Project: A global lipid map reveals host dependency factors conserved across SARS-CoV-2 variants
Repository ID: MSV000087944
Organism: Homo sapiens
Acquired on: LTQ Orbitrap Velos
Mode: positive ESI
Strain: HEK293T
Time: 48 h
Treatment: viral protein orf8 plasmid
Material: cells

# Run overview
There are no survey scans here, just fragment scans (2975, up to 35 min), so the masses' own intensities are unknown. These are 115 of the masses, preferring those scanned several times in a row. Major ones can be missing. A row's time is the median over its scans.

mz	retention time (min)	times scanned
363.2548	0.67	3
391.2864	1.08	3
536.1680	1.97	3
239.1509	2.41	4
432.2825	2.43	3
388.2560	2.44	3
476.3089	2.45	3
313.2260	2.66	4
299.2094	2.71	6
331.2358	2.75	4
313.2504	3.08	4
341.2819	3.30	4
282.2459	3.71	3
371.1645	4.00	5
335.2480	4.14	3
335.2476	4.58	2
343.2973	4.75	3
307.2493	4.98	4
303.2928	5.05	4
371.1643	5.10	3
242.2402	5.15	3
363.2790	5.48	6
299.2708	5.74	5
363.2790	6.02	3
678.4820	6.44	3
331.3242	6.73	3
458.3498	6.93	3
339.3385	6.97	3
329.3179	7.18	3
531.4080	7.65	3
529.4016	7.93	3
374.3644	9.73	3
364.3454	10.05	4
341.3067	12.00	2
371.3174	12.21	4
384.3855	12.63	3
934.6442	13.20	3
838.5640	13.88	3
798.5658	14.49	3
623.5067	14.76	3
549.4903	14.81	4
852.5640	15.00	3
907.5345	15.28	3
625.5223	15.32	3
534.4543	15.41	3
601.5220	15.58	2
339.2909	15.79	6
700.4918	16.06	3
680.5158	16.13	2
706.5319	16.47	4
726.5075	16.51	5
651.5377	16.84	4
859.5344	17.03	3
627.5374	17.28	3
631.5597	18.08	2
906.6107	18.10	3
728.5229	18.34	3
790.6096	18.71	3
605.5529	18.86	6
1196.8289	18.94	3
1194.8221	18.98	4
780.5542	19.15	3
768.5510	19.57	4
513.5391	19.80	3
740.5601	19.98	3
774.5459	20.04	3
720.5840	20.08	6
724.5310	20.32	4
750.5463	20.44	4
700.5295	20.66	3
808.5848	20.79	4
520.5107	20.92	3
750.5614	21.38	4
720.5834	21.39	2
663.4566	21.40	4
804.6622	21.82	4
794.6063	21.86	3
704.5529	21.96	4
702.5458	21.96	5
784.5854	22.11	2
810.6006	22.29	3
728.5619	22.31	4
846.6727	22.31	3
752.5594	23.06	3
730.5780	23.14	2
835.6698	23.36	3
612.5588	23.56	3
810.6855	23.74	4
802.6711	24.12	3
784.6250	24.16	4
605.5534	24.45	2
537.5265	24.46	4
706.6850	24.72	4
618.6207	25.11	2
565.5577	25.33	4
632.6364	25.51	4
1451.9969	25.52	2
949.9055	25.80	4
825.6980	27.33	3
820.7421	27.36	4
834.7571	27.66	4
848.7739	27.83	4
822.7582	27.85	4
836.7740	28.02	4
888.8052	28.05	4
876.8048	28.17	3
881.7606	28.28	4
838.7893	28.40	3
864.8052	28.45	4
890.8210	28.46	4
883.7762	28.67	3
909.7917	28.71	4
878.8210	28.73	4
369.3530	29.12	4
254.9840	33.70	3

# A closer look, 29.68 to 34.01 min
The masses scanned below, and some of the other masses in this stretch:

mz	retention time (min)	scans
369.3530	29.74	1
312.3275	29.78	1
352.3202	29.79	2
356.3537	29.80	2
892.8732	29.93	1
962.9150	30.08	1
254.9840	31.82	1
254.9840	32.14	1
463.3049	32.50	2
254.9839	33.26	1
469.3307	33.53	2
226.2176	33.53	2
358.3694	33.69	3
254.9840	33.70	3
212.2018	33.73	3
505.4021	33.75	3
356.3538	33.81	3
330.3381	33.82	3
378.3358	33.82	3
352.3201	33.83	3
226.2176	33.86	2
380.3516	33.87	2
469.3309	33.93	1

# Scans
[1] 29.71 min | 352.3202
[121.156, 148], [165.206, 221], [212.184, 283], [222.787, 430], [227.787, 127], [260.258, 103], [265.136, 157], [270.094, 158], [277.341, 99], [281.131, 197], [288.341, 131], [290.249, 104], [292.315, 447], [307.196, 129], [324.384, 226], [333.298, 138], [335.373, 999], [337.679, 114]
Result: Tentative composition C20H43NNaO2+. Another ion of the same compound would help confirm this. Much of the strong signal is not assigned to this ion.

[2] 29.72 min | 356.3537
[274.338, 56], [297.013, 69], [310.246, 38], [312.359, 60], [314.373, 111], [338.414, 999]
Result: The ion is C22H46NO2+. A better scan would help confirm this. Much of the strong signal is not assigned to this ion.

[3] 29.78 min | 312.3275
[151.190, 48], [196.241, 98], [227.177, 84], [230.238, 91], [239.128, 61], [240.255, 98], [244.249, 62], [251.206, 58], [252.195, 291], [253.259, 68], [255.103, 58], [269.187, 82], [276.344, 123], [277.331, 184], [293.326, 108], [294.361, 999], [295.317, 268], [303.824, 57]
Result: The ion is C20H42NO+. A better scan would help confirm this. Much of the strong signal is not assigned to this ion.

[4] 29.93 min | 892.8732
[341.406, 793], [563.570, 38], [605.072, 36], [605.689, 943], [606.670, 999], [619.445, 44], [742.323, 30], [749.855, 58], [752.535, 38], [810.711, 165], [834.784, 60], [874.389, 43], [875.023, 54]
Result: Tentative composition C57H114NO5+.

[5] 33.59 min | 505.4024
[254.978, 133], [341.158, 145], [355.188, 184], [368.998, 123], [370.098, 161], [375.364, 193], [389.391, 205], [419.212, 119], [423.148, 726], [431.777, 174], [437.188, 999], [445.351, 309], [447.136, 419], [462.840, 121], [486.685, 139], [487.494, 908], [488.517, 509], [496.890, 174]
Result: Tentative composition C30H53N2O4+. A better scan would help confirm this. Much of the strong signal is not assigned to this ion.

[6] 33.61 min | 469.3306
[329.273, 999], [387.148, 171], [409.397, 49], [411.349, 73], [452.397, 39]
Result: Tentative composition C28H46NaO4+. A better scan would help confirm this. Much of the strong signal is not assigned to this ion.

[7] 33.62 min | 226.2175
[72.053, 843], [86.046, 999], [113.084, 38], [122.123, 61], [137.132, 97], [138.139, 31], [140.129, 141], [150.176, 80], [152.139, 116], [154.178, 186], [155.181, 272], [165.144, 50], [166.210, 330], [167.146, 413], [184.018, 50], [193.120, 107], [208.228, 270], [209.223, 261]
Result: Tentative composition C14H28NO+. A better scan would help confirm this. Much of the strong signal is not assigned to this ion.

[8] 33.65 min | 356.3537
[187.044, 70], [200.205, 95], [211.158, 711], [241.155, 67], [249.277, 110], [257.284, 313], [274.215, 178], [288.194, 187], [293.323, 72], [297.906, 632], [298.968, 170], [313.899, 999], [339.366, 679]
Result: The ion is C22H46NO2+. Much of the strong signal is not assigned to this ion.

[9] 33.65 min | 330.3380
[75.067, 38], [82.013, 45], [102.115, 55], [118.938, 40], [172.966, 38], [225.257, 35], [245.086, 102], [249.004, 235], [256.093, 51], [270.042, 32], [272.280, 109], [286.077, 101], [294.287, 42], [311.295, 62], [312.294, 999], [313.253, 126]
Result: Tentative composition C20H44NO2+. Much of the strong signal is not assigned to this ion.

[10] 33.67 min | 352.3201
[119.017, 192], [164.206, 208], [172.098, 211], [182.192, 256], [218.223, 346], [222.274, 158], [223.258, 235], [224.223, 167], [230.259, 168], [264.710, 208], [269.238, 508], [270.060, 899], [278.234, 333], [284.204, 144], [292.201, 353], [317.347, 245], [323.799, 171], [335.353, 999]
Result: The ion is C20H43NNaO2+. Another ion of the same compound would help confirm this. Much of the strong signal is not assigned to this ion.

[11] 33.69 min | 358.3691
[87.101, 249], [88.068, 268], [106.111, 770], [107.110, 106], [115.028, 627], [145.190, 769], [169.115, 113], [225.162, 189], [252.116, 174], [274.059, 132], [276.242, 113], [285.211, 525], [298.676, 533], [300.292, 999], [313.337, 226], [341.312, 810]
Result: The ion is C22H48NO2+. Much of the strong signal is not assigned to this ion.

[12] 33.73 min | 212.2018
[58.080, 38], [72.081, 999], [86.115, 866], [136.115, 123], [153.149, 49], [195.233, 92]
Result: Tentative composition C13H26NO+.

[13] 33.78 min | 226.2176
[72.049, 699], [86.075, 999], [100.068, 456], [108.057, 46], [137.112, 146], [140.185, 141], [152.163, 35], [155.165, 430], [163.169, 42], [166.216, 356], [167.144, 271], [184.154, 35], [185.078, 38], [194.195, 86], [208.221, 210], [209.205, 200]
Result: Precursor loses C3H9N to 167.144. Tentative composition C14H28NO+. A better scan would help confirm this. Much of the strong signal is not assigned to this ion.

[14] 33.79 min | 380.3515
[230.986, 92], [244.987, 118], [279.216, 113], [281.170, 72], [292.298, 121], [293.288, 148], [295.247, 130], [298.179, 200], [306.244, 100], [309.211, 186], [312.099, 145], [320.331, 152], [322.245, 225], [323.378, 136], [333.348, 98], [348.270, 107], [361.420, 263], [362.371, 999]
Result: Precursor loses C2H4O2 to 320.331. Tentative composition C22H47NNaO2+. Another ion of the same compound would help confirm this. Much of the strong signal is not assigned to this ion.

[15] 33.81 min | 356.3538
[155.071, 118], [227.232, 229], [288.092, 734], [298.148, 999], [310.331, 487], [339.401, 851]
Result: The ion is C22H46NO2+. Much of the strong signal is not assigned to this ion.

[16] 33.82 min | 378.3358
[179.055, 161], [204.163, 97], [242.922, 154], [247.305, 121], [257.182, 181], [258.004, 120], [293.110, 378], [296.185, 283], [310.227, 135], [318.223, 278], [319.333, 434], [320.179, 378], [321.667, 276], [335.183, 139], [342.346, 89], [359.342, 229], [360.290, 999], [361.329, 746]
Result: Tentative composition C22H45NNaO2+. Another ion of the same compound would help confirm this. Much of the strong signal is not assigned to this ion.

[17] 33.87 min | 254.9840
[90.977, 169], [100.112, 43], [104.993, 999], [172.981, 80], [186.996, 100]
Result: Reads as salt cluster ion (C5H7O6Na4+).

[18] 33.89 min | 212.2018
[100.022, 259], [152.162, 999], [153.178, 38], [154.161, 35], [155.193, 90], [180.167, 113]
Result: Tentative composition C13H26NO+. Much of the strong signal is not assigned to this ion.

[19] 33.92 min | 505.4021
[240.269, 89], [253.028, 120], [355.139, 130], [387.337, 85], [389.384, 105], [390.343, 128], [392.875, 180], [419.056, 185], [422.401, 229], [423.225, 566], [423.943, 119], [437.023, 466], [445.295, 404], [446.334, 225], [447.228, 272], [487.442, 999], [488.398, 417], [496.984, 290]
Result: Tentative composition C30H53N2O4+. A better scan would help confirm this. Much of the strong signal is not assigned to this ion.

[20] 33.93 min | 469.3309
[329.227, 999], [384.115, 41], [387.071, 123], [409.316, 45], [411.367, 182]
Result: Tentative composition C28H46NaO4+. A better scan would help confirm this.

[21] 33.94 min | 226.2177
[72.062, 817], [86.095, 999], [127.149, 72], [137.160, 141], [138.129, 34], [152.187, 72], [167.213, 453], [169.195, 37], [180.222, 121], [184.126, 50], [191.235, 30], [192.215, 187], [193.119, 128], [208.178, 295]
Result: Tentative composition C14H28NO+. A better scan would help confirm this. Much of the strong signal is not assigned to this ion.

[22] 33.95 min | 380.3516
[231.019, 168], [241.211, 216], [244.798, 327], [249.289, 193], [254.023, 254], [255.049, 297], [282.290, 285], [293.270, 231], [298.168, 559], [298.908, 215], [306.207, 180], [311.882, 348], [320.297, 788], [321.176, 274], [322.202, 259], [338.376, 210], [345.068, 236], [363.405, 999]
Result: Tentative composition C22H47NNaO2+. Another ion of the same compound would help confirm this. Much of the strong signal is not assigned to this ion.

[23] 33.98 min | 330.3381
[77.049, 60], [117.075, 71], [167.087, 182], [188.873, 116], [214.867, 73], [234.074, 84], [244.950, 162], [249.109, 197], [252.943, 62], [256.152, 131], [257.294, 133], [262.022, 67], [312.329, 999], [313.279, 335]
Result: Tentative composition C20H44NO2+.

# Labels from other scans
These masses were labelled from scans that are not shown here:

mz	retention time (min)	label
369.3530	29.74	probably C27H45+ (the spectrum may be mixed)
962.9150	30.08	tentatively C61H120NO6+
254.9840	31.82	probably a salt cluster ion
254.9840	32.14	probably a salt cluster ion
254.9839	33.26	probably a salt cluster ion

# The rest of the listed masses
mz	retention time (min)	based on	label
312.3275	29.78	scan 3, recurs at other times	probably C20H42NO+ (the spectrum may be mixed) (perhaps background, or a peak's tail)
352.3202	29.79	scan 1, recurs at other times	tentatively C20H43NNaO2+ (the spectrum may be mixed) (perhaps background, or a peak's tail)
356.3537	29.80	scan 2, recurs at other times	probably C22H46NO2+ (the spectrum may be mixed) (perhaps background, or a peak's tail)
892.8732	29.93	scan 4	tentatively C57H114NO5+
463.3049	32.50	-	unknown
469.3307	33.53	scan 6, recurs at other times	tentatively C28H46NaO4+ (the spectrum may be mixed) (perhaps background, or a peak's tail)
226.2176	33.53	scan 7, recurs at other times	tentatively C14H28NO+ (the spectrum may be mixed) (perhaps background, or a peak's tail)
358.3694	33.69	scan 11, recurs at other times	probably C22H48NO2+ (the spectrum may be mixed) (perhaps background, or a peak's tail)
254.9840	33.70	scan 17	probably a salt cluster ion
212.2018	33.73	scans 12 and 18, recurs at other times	tentatively C13H26NO+ (perhaps background, or a peak's tail)
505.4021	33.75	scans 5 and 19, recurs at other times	tentatively C30H53N2O4+ (the spectrum may be mixed) (perhaps background, or a peak's tail)
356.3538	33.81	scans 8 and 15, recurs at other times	probably C22H46NO2+ (the spectrum may be mixed) (perhaps background, or a peak's tail)
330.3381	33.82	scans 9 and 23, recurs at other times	tentatively C20H44NO2+ (the spectrum may be mixed) (perhaps background, or a peak's tail)
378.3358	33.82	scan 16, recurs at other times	tentatively C22H45NNaO2+ (the spectrum may be mixed) (perhaps background, or a peak's tail)
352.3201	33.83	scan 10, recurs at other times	probably C20H43NNaO2+ (the spectrum may be mixed) (perhaps background, or a peak's tail)
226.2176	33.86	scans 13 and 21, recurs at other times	tentatively C14H28NO+ (the spectrum may be mixed) (perhaps background, or a peak's tail)
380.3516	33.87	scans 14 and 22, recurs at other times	tentatively C22H47NNaO2+ (the spectrum may be mixed) (perhaps background, or a peak's tail)
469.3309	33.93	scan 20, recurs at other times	tentatively C28H46NaO4+ (perhaps background, or a peak's tail)